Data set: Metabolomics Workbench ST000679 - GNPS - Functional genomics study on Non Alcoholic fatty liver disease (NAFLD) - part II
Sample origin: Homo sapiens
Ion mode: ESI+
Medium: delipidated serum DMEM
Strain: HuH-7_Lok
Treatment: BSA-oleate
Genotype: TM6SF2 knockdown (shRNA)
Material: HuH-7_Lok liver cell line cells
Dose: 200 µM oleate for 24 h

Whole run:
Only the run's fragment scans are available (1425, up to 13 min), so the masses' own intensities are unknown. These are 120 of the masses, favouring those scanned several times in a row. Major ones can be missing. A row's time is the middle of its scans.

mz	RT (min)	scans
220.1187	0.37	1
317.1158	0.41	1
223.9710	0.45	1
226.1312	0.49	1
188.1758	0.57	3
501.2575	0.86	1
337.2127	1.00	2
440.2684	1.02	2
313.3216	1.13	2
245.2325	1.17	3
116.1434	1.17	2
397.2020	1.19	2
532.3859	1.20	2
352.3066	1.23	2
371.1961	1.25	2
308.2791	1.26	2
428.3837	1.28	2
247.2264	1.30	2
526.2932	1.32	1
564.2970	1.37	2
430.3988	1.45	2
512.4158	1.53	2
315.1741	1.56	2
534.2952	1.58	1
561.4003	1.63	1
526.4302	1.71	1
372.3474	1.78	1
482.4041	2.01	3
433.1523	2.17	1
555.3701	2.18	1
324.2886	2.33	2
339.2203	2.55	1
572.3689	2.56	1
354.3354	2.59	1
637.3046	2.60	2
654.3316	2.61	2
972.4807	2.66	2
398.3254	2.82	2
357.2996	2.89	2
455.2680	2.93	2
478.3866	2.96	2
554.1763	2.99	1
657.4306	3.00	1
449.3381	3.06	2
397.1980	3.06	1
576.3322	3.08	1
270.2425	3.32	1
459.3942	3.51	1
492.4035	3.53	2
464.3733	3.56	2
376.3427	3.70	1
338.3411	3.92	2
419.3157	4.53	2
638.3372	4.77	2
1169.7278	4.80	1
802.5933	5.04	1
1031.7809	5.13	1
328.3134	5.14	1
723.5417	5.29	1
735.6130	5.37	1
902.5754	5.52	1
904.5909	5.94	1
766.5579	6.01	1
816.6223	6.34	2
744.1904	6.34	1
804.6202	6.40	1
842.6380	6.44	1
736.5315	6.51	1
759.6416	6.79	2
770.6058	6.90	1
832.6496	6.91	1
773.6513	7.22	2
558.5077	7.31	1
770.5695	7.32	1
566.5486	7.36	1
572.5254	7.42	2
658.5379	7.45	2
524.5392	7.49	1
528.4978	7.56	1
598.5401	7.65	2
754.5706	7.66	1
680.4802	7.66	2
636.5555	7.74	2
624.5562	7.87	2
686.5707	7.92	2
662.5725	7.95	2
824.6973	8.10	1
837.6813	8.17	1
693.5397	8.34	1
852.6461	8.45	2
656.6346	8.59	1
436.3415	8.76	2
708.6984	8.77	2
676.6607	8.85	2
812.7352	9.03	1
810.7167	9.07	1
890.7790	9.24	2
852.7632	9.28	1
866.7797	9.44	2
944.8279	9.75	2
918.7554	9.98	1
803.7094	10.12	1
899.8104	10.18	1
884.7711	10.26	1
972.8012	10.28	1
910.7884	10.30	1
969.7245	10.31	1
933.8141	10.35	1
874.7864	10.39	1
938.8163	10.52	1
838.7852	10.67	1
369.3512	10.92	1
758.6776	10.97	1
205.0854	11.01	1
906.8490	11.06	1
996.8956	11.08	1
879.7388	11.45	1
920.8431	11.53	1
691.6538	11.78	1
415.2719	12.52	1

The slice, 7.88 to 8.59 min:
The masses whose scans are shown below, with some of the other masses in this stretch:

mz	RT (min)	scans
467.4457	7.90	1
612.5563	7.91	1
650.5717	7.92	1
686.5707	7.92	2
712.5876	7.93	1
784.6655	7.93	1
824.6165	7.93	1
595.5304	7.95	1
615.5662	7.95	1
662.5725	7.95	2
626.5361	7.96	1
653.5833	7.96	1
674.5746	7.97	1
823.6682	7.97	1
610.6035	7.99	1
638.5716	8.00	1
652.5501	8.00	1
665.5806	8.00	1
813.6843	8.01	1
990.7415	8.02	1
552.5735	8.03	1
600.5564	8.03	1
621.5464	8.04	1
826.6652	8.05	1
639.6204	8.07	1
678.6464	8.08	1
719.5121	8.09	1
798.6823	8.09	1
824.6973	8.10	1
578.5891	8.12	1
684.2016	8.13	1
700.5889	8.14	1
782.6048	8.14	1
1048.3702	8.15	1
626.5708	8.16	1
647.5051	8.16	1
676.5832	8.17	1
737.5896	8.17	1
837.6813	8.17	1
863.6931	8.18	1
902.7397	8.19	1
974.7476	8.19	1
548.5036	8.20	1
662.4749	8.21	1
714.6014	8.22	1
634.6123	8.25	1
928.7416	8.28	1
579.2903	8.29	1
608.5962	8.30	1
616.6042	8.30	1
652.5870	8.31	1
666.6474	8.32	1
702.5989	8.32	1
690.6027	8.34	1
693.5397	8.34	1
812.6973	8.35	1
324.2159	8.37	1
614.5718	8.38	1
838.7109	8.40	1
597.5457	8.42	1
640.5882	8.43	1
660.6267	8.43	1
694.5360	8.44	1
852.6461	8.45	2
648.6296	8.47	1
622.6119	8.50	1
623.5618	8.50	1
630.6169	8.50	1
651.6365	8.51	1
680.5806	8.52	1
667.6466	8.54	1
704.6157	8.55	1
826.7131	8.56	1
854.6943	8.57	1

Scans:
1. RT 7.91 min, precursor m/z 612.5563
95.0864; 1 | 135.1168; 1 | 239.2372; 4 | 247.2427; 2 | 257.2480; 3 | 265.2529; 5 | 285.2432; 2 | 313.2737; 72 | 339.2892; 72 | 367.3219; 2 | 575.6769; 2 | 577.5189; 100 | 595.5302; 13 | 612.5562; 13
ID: DG 16:0_18:1, C37H70O5, [M+NH4]+; diacylglycerol by its class-specific fragments.
Peaks: 612.5562 = C37H74NO5+ (precursor); 595.5302 = C37H71O5+ (loss of NH3); 577.5189 = C37H69O4+ (loss of H2O + NH3); 339.2892 = C21H39O3+; 313.2737 = C19H37O3+; 265.2529 = C18H33O+

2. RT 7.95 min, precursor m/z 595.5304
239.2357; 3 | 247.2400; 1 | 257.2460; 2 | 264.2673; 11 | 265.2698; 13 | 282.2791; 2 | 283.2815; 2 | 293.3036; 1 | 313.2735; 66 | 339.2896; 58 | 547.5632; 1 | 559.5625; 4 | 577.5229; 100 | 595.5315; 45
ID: Comes out with scan 1, and the two masses fit one molecule, C37H70O5, as [M+NH4]+ there and [M+H]+ here. The ion is then C37H71O5+.

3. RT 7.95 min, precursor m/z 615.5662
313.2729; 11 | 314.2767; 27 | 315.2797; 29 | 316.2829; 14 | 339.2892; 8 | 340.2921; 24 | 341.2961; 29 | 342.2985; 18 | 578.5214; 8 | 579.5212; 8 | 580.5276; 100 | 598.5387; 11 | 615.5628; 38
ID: Best ion formula, uncertain: C36H75N2O5+. This ion alone may not settle the call. (p = 0.59).
Peaks: 615.5628 = C36H75N2O5+ (precursor); 598.5387 = C36H72NO5+ (loss of NH3); 580.5276 = C36H70NO4+ (loss of H2O + NH3); 342.2985 = C20H40NO3+; 315.2797 = C21H35N2+; 313.2729 = C19H37O3+

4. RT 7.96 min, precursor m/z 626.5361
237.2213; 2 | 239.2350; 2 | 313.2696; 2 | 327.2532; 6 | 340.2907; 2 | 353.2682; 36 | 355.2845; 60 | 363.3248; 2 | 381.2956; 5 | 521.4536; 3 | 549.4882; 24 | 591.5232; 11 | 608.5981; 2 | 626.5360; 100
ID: Likely formula C37H68O6 ([M+NH4]+, ion C37H72NO6+). (p = 0.88). Likely class: Glycerolipids.
Peaks: 626.5360 = C37H72NO6+ (precursor); 591.5232 = C37H69NO4+•; 549.4882 = C35H65O4+ (loss of C2H7NO2); 521.4536 = C33H61O4+; 355.2845 = C21H39O4+; 353.2682 = C21H37O4+; 327.2532 = C19H35O4+; 237.2213 = C16H29O+

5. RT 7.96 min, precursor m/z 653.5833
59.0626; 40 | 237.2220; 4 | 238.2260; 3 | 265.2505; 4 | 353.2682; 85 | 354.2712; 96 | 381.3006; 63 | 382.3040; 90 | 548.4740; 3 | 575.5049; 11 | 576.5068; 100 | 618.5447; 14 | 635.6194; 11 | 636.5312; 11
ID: Best ion formula, uncertain: C42H78NaO3+. This ion alone may not settle the call. Much of the strong signal is not assigned to this ion.

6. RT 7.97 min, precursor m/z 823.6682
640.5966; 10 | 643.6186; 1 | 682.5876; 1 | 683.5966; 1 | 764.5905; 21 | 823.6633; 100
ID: Probably SM 41:1;O2, C46H93N2O6P, as [M+Na]+. (p = 0.87).
Peaks: 823.6633 = C46H93N2NaO6P+ (precursor); 764.5905 = C43H84NNaO6P+ (loss of C3H9N)

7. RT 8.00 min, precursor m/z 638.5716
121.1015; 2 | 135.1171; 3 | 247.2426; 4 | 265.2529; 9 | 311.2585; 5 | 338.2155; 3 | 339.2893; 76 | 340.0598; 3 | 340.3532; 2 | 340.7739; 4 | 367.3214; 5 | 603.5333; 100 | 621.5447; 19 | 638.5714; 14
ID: diacylglycerol; DG 18:1_18:1; C39H72O5; [M+NH4]+.
Peaks: 638.5714 = C39H76NO5+ (precursor); 621.5447 = C39H73O5+ (loss of NH3); 603.5333 = C39H71O4+ (loss of H2O + NH3); 367.3214 = C23H43O3+; 339.2893 = C21H39O3+; 311.2585 = C19H35O3+; 265.2529 = C18H33O+; 247.2426 = C18H31+

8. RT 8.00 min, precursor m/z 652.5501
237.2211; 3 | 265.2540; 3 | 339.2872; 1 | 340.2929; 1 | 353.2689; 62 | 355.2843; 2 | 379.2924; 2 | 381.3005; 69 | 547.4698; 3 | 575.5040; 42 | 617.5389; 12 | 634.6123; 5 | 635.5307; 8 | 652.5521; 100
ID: Likely formula C39H70O6 ([M+NH4]+, ion C39H74NO6+). (p = 0.92). Likely class: Glycerolipids.
Peaks: 652.5521 = C39H74NO6+ (precursor); 617.5389 = C39H71NO4+•; 575.5040 = C37H67O4+ (loss of C2H7NO2); 547.4698 = C35H63O4+; 381.3005 = C23H41O4+; 353.2689 = C21H37O4+; 237.2211 = C16H29O+

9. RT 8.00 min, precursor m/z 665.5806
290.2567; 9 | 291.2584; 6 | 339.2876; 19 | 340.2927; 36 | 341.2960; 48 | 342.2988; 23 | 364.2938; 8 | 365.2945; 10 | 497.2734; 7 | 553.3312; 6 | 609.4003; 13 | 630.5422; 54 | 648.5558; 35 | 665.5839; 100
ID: Best ion formula, uncertain: C40H77N2O5+. This ion alone may not settle the call. (p = 0.66).
Peaks: 665.5839 = C40H77N2O5+ (precursor); 648.5558 = C40H74NO5+ (loss of NH3); 630.5422 = C40H72NO4+ (loss of H2O + NH3); 365.2945 = C25H37N2+; 341.2960 = C23H37N2+; 339.2876 = C21H39O3+

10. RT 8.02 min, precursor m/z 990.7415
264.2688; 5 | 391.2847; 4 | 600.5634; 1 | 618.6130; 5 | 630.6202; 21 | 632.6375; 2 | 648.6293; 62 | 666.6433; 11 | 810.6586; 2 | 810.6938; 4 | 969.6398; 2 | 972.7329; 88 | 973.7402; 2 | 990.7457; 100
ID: Mass differences fit H2O to 972.7329. Formula: undetermined. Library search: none. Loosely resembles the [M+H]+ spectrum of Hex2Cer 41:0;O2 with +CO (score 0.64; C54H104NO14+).

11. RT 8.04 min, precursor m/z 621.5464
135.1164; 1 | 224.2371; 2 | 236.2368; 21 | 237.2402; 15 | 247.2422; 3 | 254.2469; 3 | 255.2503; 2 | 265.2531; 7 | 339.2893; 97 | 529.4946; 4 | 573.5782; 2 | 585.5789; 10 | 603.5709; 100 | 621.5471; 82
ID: Elutes with scan 7, and together they fit one molecule, C39H72O5, as [M+NH4]+ there and [M+H]+ here. The ion is then C39H73O5+.

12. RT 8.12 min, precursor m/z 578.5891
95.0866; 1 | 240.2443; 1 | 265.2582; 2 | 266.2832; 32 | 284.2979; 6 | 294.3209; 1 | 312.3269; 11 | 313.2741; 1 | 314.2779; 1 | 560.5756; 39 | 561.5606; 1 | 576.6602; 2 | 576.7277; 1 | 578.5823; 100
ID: Formula candidates: C38H76NO2+ 0.93. Assuming C38H76NO2+: assigned ions: 560.5756 C38H74NO+, 312.3269 C20H42NO+, 266.2832 C18H36N+. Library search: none.

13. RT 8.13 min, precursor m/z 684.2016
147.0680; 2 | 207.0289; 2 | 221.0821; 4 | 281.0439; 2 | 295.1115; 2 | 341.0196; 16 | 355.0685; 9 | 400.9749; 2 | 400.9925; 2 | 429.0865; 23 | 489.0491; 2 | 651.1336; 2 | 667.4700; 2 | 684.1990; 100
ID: Likely siloxane background ion. (p = 0.95)

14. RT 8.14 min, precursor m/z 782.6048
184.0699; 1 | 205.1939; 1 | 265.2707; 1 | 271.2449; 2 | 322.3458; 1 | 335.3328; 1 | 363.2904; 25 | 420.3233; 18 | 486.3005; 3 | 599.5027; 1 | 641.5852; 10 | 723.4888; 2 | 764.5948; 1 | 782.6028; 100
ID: A weak lead: PE O-40:4, C45H84NO7P, [M+H]+. (p = 0.59).
Peaks: 782.6028 = C45H85NO7P+ (precursor); 764.5948 = C45H83NO6P+ (loss of H2O); 641.5852 = C43H77O3+; 599.5027 = C39H67O4+; 486.3005 = C25H45NO6P+; 363.2904 = C23H39O3+; 322.3458 = C22H44N+

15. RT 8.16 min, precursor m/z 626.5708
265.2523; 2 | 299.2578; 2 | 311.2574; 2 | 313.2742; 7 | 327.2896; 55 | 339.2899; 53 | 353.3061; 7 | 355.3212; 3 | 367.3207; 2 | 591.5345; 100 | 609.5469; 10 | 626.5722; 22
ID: Lipid: DG 17:0_18:1 (C38H72O5, [M+NH4]+).
Peaks: 626.5722 = C38H76NO5+ (precursor); 609.5469 = C38H73O5+ (loss of NH3); 591.5345 = C38H71O4+ (loss of H2O + NH3); 353.3061 = C22H41O3+; 339.2899 = C21H39O3+; 327.2896 = C20H39O3+; 313.2742 = C19H37O3+

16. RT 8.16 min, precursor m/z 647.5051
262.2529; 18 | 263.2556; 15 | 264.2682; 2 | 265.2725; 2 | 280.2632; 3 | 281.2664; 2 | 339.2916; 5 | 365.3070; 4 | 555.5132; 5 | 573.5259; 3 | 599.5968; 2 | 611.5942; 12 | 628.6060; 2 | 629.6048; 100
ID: Appears at about the same time as scan 15, and together they fit one molecule, C38H72O5, as [M+NH4]+ there and [M+K]+ here. So this ion is probably C38H72KO5+.

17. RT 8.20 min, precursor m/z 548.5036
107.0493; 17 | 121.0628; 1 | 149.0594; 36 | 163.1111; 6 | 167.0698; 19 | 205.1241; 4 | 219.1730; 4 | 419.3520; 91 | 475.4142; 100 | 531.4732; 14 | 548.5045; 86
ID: [M+NH4]+ of C35H62O3; probably Irganox 1076, CCCCCCCCCCCCCCCCCCOC(=O)CCc1cc(C(C)(C)C)c(O)c(C(C)(C)C)c1 or a near isomer. (p = 0.77). Likely class: Fatty Acyls.
Peaks: 548.5045 = C35H66NO3+ (precursor); 475.4142 = C31H55O3+ (loss of C4H11N); 419.3520 = C27H47O3+; 219.1730 = C15H23O+; 167.0698 = C9H11O3+; 163.1111 = C11H15O+; 149.0594 = C9H9O2+; 107.0493 = C7H7O+

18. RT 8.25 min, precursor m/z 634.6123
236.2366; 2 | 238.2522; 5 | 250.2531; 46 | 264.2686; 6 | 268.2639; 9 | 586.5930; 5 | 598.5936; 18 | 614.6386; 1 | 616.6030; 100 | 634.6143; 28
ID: Likely formula C41H79NO3 ([M+H]+, ion C41H80NO3+). (p = 0.99). Likely class: Sphingolipids.
Peaks: 634.6143 = C41H80NO3+ (precursor); 616.6030 = C41H78NO2+ (loss of H2O); 598.5936 = C41H76NO+ (loss of 2 H2O); 586.5930 = C40H76NO+ (loss of CH4O2); 268.2639 = C17H34NO+; 264.2686 = C18H34N+; 250.2531 = C17H32N+; 238.2522 = C16H32N+

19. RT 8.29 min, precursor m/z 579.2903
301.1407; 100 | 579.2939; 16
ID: Best ion formula, uncertain: C32H44NaO8+. A better scan would help confirm this. (p = 0.79).
Peaks: 579.2939 = C32H44NaO8+ (precursor); 301.1407 = C16H22NaO4+

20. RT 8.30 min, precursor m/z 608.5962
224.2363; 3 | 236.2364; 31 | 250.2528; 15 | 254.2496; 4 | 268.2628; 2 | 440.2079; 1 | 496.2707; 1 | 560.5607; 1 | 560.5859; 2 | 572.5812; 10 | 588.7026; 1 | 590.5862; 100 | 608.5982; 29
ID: A weak lead: Cer 39:1;O2, C39H77NO3, [M+H]+. (p = 0.62).
Peaks: 608.5982 = C39H78NO3+ (precursor); 590.5862 = C39H76NO2+ (loss of H2O); 250.2528 = C17H32N+; 236.2364 = C16H30N+

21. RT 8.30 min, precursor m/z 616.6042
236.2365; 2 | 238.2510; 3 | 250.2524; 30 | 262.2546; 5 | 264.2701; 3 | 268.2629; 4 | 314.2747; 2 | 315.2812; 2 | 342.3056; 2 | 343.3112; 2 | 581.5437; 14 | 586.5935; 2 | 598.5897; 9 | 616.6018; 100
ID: Comes out with scan 18, and the two masses fit one molecule, C41H79NO3, as [M+H]+ there and [M+H-H2O]+ here. So this ion is probably C41H78NO2+.
Peaks: 616.6018 = C41H78NO2+ (precursor); 598.5897 = C41H76NO+ (loss of H2O); 586.5935 = C40H76NO+ (loss of CH2O); 268.2629 = C17H34NO+; 250.2524 = C17H32N+; 236.2365 = C16H30N+

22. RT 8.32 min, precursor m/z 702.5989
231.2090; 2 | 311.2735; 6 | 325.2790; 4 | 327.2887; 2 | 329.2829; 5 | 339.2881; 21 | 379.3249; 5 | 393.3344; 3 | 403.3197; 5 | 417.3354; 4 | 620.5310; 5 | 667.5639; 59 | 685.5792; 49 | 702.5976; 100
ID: Lipid: DG 18:1_23:4 (C44H76O5, [M+NH4]+).
Peaks: 702.5976 = C44H80NO5+ (precursor); 685.5792 = C44H77O5+ (loss of NH3); 667.5639 = C44H75O4+ (loss of H2O + NH3); 417.3354 = C27H45O3+; 403.3197 = C26H43O3+; 393.3344 = C25H45O3+; 339.2881 = C21H39O3+; 329.2829 = C23H37O+; 311.2735 = C23H35+

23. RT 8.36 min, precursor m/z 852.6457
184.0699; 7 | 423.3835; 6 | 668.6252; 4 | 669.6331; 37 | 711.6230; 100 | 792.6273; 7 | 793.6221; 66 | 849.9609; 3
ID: Ion formula C49H91NO8P+; adduct and structure open. (p = 0.98).
Peaks: 792.6273 = C47H87NO6P+ (loss of C2H4O2); 423.3835 = C27H51O3+

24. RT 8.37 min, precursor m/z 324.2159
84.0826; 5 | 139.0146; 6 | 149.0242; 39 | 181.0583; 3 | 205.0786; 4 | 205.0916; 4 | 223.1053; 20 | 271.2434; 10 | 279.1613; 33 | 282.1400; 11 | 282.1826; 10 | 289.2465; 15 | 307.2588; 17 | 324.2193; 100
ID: Best ion formula, uncertain: C18H30NO4+. The call may need more than this one scan.

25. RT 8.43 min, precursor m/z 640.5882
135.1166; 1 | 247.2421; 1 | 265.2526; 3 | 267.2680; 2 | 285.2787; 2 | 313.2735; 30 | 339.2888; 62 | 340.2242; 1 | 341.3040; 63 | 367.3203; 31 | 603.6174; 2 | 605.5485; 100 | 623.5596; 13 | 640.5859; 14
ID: Lipid: DG 36:1 (C39H74O5, [M+NH4]+).
Peaks: 640.5859 = C39H78NO5+ (precursor); 623.5596 = C39H75O5+ (loss of NH3); 605.5485 = C39H73O4+ (loss of H2O + NH3); 367.3203 = C23H43O3+; 341.3040 = C21H41O3+; 339.2888 = C21H39O3+; 313.2735 = C19H37O3+

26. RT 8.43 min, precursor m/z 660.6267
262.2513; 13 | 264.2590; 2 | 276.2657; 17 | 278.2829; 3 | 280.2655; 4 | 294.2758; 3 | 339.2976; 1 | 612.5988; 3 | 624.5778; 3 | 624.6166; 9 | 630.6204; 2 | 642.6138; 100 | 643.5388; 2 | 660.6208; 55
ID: Mass differences fit H2O to 642.6138. Formula candidates: C41H83NNaO3+ 0.10. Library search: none.

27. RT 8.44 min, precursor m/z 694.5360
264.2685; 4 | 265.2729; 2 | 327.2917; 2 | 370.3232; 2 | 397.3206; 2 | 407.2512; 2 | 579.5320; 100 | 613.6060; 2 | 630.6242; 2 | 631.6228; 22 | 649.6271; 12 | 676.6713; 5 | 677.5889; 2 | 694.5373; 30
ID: Likely inorganic or metal-containing ion. (p = 0.80)

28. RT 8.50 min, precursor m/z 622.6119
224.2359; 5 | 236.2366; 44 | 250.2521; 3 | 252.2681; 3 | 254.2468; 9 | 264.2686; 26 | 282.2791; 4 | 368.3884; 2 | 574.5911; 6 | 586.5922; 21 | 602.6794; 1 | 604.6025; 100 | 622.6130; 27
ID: A weak lead: Cer 40:1;O2, C40H79NO3, [M+H]+. (p = 0.51).
Peaks: 622.6130 = C40H80NO3+ (precursor); 604.6025 = C40H78NO2+ (loss of H2O); 586.5922 = C40H76NO+ (loss of 2 H2O); 574.5911 = C39H76NO+ (loss of CH4O2); 282.2791 = C18H36NO+; 264.2686 = C18H34N+; 254.2468 = C16H32NO+; 236.2366 = C16H30N+; 224.2359 = C15H30N+

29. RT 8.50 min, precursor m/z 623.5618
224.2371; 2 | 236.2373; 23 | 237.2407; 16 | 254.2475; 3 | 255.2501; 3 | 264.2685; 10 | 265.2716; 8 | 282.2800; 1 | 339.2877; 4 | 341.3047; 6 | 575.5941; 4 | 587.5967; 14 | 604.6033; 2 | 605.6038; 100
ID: Appears at about the same time as scan 25, and together they fit one molecule, C39H74O5, as [M+NH4]+ there and [M+H]+ here. The ion is then C39H75O5+.

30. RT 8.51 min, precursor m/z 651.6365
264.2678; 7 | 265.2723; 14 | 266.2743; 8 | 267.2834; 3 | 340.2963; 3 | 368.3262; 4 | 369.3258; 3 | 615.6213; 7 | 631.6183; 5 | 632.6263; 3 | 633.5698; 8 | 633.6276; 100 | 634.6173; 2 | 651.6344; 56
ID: Mass differences fit H2O to 633.6276. Formula candidates: C41H83N2O3+ 0.81. The first would be C41H82N2O3 as [M+H]+. Assuming C41H83N2O3+: assigned product ions: 633.6276 C41H81N2O2+, 615.6213 C41H79N2O+, 264.2678 C18H34N+. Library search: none.

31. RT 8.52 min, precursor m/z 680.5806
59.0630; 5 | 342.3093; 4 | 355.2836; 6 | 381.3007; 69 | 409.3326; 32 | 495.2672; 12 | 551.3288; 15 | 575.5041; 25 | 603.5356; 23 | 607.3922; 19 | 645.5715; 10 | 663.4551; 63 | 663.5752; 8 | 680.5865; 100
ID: Likely formula C41H74O6 ([M+NH4]+, ion C41H78NO6+). (p = 0.92). Likely class: Glycerolipids.
Peaks: 680.5865 = C41H78NO6+ (precursor); 645.5715 = C41H75NO4+•; 603.5356 = C39H71O4+ (loss of C2H7NO2); 575.5041 = C37H67O4+; 409.3326 = C25H45O4+; 381.3007 = C23H41O4+; 355.2836 = C21H39O4+

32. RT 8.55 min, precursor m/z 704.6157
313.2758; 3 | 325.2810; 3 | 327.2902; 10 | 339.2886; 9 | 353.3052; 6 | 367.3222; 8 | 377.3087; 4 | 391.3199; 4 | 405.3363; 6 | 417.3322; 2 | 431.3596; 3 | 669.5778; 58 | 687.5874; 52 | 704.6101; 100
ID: Mass differences fit NH3 to 687.5874, H2O + NH3 to 669.5778. Formula: undetermined. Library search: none.

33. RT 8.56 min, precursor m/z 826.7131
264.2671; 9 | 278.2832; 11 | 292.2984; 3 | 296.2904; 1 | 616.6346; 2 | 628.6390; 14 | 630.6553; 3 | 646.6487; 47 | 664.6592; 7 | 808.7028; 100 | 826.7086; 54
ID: Likely formula C49H95NO8 ([M+H]+, ion C49H96NO8+). (p = 0.99).
Peaks: 826.7086 = C49H96NO8+ (precursor); 808.7028 = C49H94NO7+ (loss of H2O); 664.6592 = C43H86NO3+; 646.6487 = C43H84NO2+; 628.6390 = C43H82NO+; 278.2832 = C19H36N+; 264.2671 = C18H34N+

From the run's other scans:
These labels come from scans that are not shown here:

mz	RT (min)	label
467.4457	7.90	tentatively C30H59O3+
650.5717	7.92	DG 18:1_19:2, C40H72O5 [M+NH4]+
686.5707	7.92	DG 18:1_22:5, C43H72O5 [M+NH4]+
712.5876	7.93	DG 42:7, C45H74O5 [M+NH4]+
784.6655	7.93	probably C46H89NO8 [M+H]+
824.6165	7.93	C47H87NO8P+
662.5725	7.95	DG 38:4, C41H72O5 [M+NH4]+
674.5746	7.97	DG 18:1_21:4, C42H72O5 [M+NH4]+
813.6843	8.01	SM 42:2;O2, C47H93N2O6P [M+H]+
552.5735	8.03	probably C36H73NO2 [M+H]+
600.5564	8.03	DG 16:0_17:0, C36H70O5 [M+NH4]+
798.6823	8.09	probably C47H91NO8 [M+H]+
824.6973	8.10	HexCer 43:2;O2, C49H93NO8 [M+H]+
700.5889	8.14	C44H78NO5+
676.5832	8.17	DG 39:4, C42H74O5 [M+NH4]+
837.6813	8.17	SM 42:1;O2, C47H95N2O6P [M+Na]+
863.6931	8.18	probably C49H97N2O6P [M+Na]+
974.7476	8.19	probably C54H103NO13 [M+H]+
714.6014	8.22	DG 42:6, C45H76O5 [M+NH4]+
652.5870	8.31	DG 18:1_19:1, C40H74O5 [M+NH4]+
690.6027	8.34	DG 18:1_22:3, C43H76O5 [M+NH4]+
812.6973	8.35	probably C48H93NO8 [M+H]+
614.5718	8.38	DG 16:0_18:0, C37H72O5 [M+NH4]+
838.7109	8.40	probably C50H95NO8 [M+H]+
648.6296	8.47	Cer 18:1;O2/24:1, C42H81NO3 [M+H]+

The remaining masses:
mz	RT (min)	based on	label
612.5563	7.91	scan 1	DG 16:0_18:1, C37H70O5 [M+NH4]+
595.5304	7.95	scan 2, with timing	probably [M+H]+ of the molecule that gives 612.5563 (DG 16:0_18:1)
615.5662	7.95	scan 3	tentatively C36H75N2O5+
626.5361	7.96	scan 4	probably C37H68O6 [M+NH4]+
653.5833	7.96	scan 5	tentatively C42H78NaO3+ (the spectrum may be mixed)
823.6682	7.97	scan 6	likely SM 41:1;O2, C46H93N2O6P [M+Na]+
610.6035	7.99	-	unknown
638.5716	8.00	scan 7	DG 18:1_18:1, C39H72O5 [M+NH4]+
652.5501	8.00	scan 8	probably C39H70O6 [M+NH4]+
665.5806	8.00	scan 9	tentatively C40H77N2O5+
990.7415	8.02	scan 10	unknown
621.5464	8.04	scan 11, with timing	probably [M+H]+ of the molecule that gives 638.5716 (DG 18:1_18:1)
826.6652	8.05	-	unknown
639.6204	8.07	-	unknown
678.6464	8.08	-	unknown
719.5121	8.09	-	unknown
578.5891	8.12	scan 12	unknown
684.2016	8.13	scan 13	probably a siloxane background ion
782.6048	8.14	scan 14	tentatively PE O-40:4, C45H84NO7P [M+H]+
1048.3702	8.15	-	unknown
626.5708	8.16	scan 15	DG 17:0_18:1, C38H72O5 [M+NH4]+
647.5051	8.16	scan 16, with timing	probably [M+K]+ of the molecule that gives 626.5708 (DG 17:0_18:1)
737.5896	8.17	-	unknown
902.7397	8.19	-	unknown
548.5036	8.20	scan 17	likely Irganox 1076 or an isomer, C35H62O3 [M+NH4]+, usually a lab contaminant
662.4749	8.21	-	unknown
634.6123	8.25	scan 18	probably C41H79NO3 [M+H]+
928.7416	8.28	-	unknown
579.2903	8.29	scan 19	tentatively C32H44NaO8+
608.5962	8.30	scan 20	tentatively Cer 39:1;O2, C39H77NO3 [M+H]+
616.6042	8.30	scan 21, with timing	probably [M+H-H2O]+ of the molecule that gives 634.6123 (C41H79NO3)
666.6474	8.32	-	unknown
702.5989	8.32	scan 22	DG 18:1_23:4, C44H76O5 [M+NH4]+
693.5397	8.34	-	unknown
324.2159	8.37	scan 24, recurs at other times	tentatively C18H30NO4+ (perhaps background, or a peak's tail)
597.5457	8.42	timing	probably [M+H]+ of the molecule that gives 614.5718 (DG 16:0_18:0)
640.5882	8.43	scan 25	DG 36:1, C39H74O5 [M+NH4]+
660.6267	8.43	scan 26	unknown
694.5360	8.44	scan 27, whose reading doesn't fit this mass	unknown
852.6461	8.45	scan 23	C49H91NO8P+
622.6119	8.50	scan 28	tentatively Cer 40:1;O2, C40H79NO3 [M+H]+
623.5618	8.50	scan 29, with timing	probably [M+H]+ of the molecule that gives 640.5882 (DG 36:1)
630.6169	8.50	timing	probably [M+H-H2O]+ of the molecule that gives 648.6296 (Cer 18:1;O2/24:1)
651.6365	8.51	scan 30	unknown
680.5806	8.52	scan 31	probably C41H74O6 [M+NH4]+
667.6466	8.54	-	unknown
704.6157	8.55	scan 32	unknown
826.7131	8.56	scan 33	probably C49H95NO8 [M+H]+
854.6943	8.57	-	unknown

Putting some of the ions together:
- At 7.91 min, 2 masses probably come from one molecule, DG 16:0_18:1 (C37H70O5): 612.5563 [M+NH4]+ and 595.5304 [M+H]+.
- At 8.00 min, 2 masses probably come from one molecule, DG 18:1_18:1 (C39H72O5): 638.5716 [M+NH4]+ and 621.5464 [M+H]+.
- At 8.16 min, 2 masses probably come from one molecule, DG 17:0_18:1 (C38H72O5): 626.5708 [M+NH4]+ and 647.5051 [M+K]+.
- At 8.25 min, 2 masses probably come from one molecule, C41H79NO3: 634.6123 [M+H]+ and 616.6042 [M+H-H2O]+.
- At 8.38 min, 2 masses probably come from one molecule, DG 16:0_18:0 (C37H72O5): 614.5718 [M+NH4]+ and 597.5457 [M+H]+.
- At 8.43 min, 2 masses probably come from one molecule, DG 36:1 (C39H74O5): 640.5882 [M+NH4]+ and 623.5618 [M+H]+.
- At 8.47 min, 2 masses probably come from one molecule, Cer 18:1;O2/24:1 (C42H81NO3): 648.6296 [M+H]+ and 630.6169 [M+H-H2O]+.